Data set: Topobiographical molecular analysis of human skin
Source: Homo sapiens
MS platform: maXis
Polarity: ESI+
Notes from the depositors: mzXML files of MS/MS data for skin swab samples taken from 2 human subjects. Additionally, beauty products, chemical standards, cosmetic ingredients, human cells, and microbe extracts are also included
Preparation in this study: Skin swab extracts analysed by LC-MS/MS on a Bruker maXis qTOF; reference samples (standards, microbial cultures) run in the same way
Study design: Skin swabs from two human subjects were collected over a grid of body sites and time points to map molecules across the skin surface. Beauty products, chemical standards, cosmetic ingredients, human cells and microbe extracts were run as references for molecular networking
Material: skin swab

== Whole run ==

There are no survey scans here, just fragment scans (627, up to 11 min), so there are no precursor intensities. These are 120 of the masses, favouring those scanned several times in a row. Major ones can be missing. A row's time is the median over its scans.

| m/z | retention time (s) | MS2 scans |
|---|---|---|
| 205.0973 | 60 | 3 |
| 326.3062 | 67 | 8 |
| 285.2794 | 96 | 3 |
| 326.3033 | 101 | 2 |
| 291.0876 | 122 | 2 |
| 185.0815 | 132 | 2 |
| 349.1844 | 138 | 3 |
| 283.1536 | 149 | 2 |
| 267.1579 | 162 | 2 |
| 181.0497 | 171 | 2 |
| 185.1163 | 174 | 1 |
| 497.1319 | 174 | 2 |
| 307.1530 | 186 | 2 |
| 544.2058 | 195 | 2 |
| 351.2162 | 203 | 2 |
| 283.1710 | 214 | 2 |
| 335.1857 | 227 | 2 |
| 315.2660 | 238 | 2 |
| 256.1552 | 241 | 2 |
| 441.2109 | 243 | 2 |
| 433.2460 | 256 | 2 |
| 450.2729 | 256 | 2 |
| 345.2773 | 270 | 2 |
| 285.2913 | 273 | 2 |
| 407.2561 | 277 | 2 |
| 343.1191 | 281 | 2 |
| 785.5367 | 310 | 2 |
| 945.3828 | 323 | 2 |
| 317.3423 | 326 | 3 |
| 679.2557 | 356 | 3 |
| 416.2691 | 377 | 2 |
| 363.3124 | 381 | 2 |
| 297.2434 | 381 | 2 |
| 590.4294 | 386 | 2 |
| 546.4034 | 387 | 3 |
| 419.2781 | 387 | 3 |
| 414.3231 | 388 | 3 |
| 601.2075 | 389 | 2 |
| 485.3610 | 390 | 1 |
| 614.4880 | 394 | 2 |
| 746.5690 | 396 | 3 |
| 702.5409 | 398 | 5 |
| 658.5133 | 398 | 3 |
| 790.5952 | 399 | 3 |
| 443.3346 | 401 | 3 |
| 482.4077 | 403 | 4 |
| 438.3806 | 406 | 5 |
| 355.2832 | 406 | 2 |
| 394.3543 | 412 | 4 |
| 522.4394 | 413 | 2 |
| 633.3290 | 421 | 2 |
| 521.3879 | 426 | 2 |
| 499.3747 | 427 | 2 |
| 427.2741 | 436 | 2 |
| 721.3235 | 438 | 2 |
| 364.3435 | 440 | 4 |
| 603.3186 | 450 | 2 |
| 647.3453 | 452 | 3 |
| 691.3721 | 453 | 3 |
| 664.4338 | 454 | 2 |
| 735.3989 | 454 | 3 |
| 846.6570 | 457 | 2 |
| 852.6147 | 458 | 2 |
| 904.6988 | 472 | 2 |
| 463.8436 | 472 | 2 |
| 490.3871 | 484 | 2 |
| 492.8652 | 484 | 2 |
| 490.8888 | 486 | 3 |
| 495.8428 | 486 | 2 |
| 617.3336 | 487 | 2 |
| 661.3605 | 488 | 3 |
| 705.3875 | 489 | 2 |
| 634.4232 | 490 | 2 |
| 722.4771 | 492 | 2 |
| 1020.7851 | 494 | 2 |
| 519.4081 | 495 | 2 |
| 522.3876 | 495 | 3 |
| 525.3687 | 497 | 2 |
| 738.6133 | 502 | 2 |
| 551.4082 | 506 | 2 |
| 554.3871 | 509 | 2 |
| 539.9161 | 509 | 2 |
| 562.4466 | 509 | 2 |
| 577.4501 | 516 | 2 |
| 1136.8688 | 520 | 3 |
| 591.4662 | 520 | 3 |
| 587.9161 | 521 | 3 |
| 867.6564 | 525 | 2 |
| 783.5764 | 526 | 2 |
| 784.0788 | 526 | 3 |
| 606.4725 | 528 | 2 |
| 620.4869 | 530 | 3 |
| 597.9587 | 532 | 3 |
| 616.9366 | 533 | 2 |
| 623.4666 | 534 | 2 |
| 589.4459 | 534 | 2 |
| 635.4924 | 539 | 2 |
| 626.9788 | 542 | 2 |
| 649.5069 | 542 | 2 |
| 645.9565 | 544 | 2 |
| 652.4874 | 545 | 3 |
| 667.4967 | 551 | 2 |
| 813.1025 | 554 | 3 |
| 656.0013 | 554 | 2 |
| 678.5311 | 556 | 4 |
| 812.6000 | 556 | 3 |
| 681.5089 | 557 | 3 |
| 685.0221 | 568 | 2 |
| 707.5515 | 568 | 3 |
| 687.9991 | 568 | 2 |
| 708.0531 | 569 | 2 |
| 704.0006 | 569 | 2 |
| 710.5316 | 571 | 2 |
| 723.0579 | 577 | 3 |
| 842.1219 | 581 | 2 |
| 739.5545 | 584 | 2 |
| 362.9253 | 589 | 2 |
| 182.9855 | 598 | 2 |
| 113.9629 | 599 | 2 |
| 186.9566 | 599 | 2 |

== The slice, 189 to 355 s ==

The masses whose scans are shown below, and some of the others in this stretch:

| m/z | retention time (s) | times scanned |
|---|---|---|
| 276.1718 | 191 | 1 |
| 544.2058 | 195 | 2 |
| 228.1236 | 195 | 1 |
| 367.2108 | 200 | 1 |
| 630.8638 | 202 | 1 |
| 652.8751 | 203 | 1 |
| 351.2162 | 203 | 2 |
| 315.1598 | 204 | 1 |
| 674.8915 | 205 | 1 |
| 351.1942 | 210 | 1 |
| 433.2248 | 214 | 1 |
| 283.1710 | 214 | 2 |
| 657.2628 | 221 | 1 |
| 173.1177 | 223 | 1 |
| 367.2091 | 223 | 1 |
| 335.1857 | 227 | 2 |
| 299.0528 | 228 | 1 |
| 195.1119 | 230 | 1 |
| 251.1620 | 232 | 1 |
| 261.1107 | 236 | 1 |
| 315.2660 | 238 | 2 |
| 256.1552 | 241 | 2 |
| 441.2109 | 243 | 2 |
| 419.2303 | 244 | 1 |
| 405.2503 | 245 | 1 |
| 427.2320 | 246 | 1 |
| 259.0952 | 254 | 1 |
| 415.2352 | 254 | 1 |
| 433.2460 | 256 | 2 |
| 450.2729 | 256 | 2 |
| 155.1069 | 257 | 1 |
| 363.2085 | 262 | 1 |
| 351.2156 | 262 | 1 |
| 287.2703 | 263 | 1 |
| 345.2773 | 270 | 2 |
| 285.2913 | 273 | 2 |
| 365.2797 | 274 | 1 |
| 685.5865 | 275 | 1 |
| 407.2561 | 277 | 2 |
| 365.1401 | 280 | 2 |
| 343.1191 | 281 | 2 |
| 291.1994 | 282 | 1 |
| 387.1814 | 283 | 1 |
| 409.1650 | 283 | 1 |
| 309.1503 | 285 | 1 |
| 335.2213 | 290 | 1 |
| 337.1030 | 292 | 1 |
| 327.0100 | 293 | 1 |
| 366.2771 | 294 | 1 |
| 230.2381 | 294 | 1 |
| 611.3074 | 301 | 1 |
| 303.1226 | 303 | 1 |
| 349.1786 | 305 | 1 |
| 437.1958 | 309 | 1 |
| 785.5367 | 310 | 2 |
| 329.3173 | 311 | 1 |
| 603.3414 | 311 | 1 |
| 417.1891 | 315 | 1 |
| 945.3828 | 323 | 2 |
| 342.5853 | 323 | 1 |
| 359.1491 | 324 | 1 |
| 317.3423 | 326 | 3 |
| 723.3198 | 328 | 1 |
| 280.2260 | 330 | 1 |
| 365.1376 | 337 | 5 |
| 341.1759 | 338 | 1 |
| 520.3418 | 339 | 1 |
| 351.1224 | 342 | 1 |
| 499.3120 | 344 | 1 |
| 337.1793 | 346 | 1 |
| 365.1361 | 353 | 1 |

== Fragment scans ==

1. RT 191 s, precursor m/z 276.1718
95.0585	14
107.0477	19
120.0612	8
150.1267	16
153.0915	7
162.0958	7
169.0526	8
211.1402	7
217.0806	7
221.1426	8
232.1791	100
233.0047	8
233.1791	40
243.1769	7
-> Best ion formula, uncertain: C15H22N3O2+. A better scan would help confirm this.
Ranked candidates for C15H21N3O2 [M+H]+:
CCCCCc1cccn1C(Cc1cnc[nH]1)C(=O)O (in silico): 10%
something else: 90%
Peak assignments:
232.1791 C14H22N3+ (CO2 lost)
153.0915 C9H13O2+
150.1267 C10H16N+
107.0477 C7H7O+
95.0585 C5H7N2+

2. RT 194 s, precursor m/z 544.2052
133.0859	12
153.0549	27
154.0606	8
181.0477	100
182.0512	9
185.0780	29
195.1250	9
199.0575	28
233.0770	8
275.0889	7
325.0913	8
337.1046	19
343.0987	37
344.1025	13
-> Best ion formula, uncertain: C24H34NO13+. A better scan would help confirm this.
Ranked candidates for C24H30O13 [M+NH4]+:
COc1cc(C(=O)OCC2OC(Oc3cc(OC)c(OC)c(OC)c3)C(O)C(O)C2O)cc(OC)c1O: 15%
something else: 85%
Peak assignments:
343.0987 C15H19O9+
325.0913 C15H17O8+
275.0889 C15H15O5+
233.0770 C13H13O4+
199.0575 C9H11O5+
185.0780 C9H13O4+
181.0477 C9H9O4+
153.0549 C8H9O3+
133.0859 C6H13O3+

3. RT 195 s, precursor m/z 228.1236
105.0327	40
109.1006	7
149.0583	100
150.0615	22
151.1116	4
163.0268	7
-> Likely 2-(2-Hydroxyethoxy)ethyl benzoate, O=C(OCCOCCO)c1ccccc1 (C11H14O4, [M+NH4]+). Class: Benzene and substituted derivatives.
Ranked candidates for C11H14O4 [M+NH4]+:
2-(2-Hydroxyethoxy)ethyl benzoate, O=C(OCCOCCO)c1ccccc1: 80%
something else: 20%
Peak assignments:
151.1116 C10H15O+ (CH3NO3 lost)
149.0583 C9H9O2+
109.1006 C8H13+
105.0327 C7H5O+ benzoyl

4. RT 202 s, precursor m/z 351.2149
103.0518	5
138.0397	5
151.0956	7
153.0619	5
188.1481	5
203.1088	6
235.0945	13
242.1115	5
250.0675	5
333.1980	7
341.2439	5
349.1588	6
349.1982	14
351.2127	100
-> Best ion formula, uncertain: C20H31O5+. A better scan would help confirm this.

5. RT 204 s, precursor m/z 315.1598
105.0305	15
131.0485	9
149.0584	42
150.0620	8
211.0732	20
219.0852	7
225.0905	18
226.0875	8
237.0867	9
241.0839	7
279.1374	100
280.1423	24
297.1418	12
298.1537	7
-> C19H23O4+; most likely C19H22O4 as [M+H]+. No structure assigned.
Peak assignments:
279.1374 C19H19O2+ (2 H2O lost)
241.0839 C15H13O3+ (C4H10O lost)
225.0905 C15H13O2+ (C4H10O2 lost)
211.0732 C14H11O2+
149.0584 C9H9O2+
131.0485 C9H7O+

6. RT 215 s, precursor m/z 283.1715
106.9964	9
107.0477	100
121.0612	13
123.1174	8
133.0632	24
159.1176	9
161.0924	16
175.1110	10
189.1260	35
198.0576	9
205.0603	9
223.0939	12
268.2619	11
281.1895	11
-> Best ion formula, uncertain: C19H23O2+. A better scan would help confirm this.
Peak assignments:
189.1260 C13H17O+ (C6H6O lost)
175.1110 C12H15O+
159.1176 C12H15+
133.0632 C9H9O+
123.1174 C9H15+
107.0477 C7H7O+

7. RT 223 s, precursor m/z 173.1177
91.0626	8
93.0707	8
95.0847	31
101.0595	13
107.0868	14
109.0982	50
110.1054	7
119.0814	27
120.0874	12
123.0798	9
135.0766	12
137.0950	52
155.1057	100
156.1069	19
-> Best ion formula, uncertain: C9H17O3+. A better scan would help confirm this.
Peak assignments:
155.1057 C9H15O2+ (H2O lost)
137.0950 C9H13O+ (2 H2O lost)
123.0798 C8H11O+
107.0868 C8H11+
101.0595 C5H9O2+ (C4H8O lost)
95.0847 C7H11+ (C2H6O3 lost)
93.0707 C7H9+

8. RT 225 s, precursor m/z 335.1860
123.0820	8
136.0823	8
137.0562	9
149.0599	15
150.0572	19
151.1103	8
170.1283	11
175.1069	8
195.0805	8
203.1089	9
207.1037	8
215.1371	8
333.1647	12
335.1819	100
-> Best ion formula, uncertain: C17H28NaO5+. This ion alone may not settle the call.

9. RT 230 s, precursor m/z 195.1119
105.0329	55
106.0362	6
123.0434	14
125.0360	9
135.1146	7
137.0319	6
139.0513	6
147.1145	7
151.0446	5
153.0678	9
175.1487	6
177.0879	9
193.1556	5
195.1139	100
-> Best ion formula, uncertain: C10H15N2O2+. A better scan would help confirm this.
Peak assignments:
195.1139 precursor
139.0513 C6H7N2O2+ (C4H8 lost)
137.0319 C6H5N2O2+ (C4H10 lost)
123.0434 C7H7O2+ (C3H8N2 lost)
105.0329 C7H5O+ (C3H10N2O lost)

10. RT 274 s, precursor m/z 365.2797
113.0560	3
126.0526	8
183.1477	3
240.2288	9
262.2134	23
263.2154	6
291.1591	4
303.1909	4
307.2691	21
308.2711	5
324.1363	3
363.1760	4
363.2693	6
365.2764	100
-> [M+Na]+ of C19H38N2O3: Lauramidopropyl betaine, CCCCCCCCCCCC(=O)NCCC[N+](C)(C)CC(=O)[O-], or an isomer much like it.

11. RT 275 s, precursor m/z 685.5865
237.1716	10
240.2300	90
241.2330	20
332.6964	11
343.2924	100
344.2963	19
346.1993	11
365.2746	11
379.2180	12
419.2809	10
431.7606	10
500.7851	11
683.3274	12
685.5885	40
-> Appears at about the same time as scan 10, and together they fit one molecule, C19H38N2O3, as [M+Na]+ there and [2M+H]+ here. So this ion is probably C38H77N4O6+.
Peak assignments:
419.2809 C19H39N4O6+
343.2924 C19H39N2O3+
240.2300 C15H30NO+
237.1716 C12H21N4O+

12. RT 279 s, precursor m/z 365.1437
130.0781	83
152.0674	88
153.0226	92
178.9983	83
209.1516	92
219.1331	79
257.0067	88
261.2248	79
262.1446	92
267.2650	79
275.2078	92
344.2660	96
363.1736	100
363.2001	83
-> Best ion formula, uncertain: C19H22N2NaO4+. This ion alone may not settle the call.

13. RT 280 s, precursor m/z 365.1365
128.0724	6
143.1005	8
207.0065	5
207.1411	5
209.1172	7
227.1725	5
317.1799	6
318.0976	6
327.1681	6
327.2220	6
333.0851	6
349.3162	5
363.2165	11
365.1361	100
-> Best ion formula, uncertain: C20H22NaO5+. This ion alone may not settle the call.

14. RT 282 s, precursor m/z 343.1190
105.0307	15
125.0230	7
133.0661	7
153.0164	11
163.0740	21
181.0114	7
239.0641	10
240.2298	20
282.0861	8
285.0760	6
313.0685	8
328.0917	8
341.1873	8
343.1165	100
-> Best ion formula, uncertain: C19H19O6+.

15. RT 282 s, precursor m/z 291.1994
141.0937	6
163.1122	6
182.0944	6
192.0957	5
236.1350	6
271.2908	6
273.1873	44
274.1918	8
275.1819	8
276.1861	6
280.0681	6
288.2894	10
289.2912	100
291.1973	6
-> Best ion formula, uncertain: C15H31O3S+. A better scan would help confirm this. Much of the strong signal is not assigned to this ion.

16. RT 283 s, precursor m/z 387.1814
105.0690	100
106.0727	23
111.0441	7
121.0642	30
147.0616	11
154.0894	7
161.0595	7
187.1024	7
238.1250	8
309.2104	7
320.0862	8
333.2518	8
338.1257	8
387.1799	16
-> C22H27O6+; most likely C22H26O6 as [M+H]+. No structure assigned.
Ranked candidates for C22H26O6 [M+H]+:
Cc1ccc(C2OC3COC(c4ccc(C)cc4)OC3C(C(O)CO)O2)cc1: 39%
Cc1ccccc1C1OC2COC(c3ccccc3C)OC2C(C(O)CO)O1: 5%
Cc1cccc(C2OC3COC(c4cccc(C)c4)OC3C(C(O)CO)O2)c1: 4%
Cc1ccc(C2OC3COC(c4ccccc4C)OC3C(C(O)CO)O2)cc1: 3%
something else: 49%
Peak assignments:
387.1799 precursor
161.0595 C10H9O2+
121.0642 C8H9O+
111.0441 C6H7O2+
105.0690 C8H9+

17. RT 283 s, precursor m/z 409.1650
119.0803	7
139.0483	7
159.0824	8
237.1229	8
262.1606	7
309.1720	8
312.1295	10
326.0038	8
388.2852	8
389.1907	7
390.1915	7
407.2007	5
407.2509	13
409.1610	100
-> Appears at about the same time as scan 16, and together they fit one molecule, C22H26O6, as [M+H]+ there and [M+Na]+ here. The ion is then C22H26NaO6+.

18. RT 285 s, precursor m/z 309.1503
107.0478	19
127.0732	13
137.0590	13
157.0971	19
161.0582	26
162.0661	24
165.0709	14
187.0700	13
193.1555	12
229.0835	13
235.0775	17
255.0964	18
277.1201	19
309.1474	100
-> Best ion formula, uncertain: C20H21O3+.

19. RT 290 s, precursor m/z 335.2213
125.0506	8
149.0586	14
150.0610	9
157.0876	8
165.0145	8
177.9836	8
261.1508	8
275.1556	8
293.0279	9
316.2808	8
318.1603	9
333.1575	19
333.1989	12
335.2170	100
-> Best ion formula, uncertain: C20H31O4+. A better scan would help confirm this.

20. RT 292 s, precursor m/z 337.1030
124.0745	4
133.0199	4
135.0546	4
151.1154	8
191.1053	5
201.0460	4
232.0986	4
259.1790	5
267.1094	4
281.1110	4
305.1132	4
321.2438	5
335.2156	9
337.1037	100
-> Composition C18H18NaO5+; not identified further. This ion alone may not settle the call.

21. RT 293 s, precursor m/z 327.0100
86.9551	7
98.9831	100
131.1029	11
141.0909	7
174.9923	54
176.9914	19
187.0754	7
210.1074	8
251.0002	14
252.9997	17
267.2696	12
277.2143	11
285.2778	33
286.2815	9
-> Best ion formula, uncertain: C9H19Cl3O4P+.

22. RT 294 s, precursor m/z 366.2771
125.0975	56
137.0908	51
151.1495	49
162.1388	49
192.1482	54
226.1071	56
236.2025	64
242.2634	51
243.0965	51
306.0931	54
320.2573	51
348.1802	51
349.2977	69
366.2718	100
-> Composition C20H36N3O3+; not identified further. A better scan would help confirm this.

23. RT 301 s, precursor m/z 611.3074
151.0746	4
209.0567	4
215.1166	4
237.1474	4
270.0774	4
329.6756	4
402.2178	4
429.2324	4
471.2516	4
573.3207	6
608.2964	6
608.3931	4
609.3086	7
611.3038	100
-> Best ion formula, uncertain: C29H48NaO12+. Class: Glycerolipids. This ion alone may not settle the call.
Peak assignments:
611.3038 precursor
429.2324 C18H37O11+
151.0746 C9H11O2+

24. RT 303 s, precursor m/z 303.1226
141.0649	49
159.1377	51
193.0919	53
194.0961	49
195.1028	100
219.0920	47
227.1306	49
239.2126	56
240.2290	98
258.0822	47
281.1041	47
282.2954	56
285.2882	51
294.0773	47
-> Best ion formula, uncertain: C15H20NaO5+. This ion alone may not settle the call.

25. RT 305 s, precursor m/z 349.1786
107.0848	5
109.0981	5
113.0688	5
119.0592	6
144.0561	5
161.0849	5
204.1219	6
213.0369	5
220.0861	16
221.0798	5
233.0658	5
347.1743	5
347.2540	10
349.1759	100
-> Tentatively c1ccc(Nc2nc(Nc3ccccc3)nc(N3CCOCC3)n2)cc1 (C19H20N6O, [M+H]+).
Ranked candidates for C19H20N6O [M+H]+:
c1ccc(Nc2nc(Nc3ccccc3)nc(N3CCOCC3)n2)cc1: 56%
something else: 44%
Peak assignments:
221.0798 C13H9N4+
220.0861 C14H10N3+
204.1219 C10H14N5+
119.0592 C7H7N2+
107.0848 C8H11+

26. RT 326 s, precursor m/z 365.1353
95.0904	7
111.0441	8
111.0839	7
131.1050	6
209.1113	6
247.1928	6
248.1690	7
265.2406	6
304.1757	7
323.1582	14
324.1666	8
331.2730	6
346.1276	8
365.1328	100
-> Composition C20H22NaO5+; not identified further. This ion alone may not settle the call.

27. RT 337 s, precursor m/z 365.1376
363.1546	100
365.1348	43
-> Best ion formula, uncertain: C20H22NaO5+. This ion alone may not settle the call. Much of the strong signal is not assigned to this ion.

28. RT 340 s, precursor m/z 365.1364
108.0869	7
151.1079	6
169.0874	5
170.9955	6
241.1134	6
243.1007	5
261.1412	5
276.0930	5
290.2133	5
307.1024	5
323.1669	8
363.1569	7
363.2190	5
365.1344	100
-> Best ion formula, uncertain: C20H22NaO5+. This ion alone may not settle the call.

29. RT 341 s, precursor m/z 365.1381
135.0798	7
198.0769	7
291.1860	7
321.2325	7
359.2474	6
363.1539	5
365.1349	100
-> Composition C20H22NaO5+; not identified further. This ion alone may not settle the call.

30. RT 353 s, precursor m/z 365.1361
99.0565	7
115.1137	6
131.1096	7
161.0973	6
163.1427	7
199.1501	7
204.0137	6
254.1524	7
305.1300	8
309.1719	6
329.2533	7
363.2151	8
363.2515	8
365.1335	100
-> Composition C20H22NaO5+; not identified further. This ion alone may not settle the call.

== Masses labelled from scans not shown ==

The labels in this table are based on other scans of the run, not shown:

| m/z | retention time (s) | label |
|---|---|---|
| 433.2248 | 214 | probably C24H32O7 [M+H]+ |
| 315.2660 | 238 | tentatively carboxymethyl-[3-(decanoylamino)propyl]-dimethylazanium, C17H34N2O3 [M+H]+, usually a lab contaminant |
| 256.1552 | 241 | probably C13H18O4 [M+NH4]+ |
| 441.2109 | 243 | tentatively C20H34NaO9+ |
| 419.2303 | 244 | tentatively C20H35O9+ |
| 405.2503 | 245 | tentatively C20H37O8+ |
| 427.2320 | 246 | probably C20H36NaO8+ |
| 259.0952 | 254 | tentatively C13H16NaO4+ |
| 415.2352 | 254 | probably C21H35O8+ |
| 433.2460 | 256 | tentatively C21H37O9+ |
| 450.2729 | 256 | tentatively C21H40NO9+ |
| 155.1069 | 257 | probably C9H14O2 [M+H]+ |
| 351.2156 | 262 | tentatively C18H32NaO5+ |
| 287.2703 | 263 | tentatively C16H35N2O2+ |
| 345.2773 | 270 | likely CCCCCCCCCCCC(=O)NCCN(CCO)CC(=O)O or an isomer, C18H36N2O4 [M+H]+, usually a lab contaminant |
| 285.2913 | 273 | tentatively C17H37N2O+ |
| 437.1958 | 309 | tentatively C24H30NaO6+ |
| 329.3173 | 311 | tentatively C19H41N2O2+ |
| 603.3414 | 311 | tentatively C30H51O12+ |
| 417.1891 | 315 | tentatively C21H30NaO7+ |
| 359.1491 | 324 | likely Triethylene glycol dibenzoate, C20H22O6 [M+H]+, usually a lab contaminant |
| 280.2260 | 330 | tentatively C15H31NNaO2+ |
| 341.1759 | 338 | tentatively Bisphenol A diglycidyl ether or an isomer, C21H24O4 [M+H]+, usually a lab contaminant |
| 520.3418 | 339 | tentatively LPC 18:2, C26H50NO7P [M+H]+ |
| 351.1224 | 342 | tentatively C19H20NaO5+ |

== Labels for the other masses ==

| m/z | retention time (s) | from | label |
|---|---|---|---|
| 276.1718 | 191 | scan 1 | tentatively C15H22N3O2+ |
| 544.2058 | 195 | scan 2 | tentatively C24H34NO13+ |
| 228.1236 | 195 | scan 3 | likely 2-(2-Hydroxyethoxy)ethyl benzoate, C11H14O4 [M+NH4]+, usually a lab contaminant |
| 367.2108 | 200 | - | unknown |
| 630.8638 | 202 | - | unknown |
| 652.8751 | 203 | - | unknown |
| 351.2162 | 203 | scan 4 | tentatively C20H31O5+ |
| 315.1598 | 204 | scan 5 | probably C19H22O4 [M+H]+ |
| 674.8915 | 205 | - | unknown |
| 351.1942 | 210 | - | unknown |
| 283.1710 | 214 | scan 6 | tentatively C19H23O2+ |
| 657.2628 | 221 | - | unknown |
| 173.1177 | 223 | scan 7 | tentatively C9H17O3+ |
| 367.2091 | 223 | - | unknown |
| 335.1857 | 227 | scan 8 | tentatively C17H28NaO5+ |
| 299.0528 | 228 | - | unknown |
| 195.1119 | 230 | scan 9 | tentatively C10H15N2O2+ |
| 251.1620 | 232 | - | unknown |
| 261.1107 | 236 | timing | probably [M+Na]+ of the molecule that gives 256.1552 (C13H18O4) |
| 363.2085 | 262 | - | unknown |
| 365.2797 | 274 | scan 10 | likely Lauramidopropyl betaine or an isomer, C19H38N2O3 [M+Na]+, usually a lab contaminant |
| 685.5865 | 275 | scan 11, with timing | probably [2M+H]+ of the molecule that gives 365.2797 (likely Lauramidopropyl betaine or an isomer), usually a lab contaminant |
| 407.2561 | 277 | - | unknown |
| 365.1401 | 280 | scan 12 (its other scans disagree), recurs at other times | tentatively C19H22N2NaO4+ (perhaps background, or a peak's tail) |
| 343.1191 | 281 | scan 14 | tentatively C19H19O6+ |
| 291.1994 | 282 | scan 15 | tentatively C15H31O3S+ (the spectrum may be mixed) |
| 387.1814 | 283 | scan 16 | probably C22H26O6 [M+H]+ |
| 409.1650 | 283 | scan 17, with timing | probably [M+Na]+ of the molecule that gives 387.1814 (C22H26O6) |
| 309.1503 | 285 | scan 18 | tentatively C20H21O3+ |
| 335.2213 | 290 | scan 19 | tentatively C20H31O4+ |
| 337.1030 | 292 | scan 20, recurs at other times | probably C18H18NaO5+ (perhaps background, or a peak's tail) |
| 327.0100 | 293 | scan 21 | tentatively C9H19Cl3O4P+ |
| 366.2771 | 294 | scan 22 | probably C20H36N3O3+ |
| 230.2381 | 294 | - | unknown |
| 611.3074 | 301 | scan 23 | tentatively C29H48NaO12+ |
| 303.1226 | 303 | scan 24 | tentatively C15H20NaO5+ |
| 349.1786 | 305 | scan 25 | tentatively c1ccc(Nc2nc(Nc3ccccc3)nc(N3CCOCC3)n2)cc1, C19H20N6O [M+H]+, usually a lab contaminant |
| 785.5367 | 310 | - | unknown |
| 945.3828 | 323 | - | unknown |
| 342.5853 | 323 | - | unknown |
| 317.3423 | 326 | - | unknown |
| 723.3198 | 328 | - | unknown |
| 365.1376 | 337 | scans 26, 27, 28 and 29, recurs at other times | probably C20H22NaO5+ (perhaps background, or a peak's tail) |
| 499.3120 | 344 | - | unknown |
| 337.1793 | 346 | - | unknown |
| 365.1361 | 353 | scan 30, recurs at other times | probably C20H22NaO5+ (perhaps background, or a peak's tail) |

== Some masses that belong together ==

- At 241 s, 2 masses probably come from one molecule, C13H18O4: 256.1552 [M+NH4]+ and 261.1107 [M+Na]+.
- At 274 s, 2 masses probably come from one molecule, likely Lauramidopropyl betaine or an isomer (C19H38N2O3), usually a lab contaminant: 365.2797 [M+Na]+ and 685.5865 [2M+H]+.
- At 283 s, 2 masses probably come from one molecule, C22H26O6: 387.1814 [M+H]+ and 409.1650 [M+Na]+.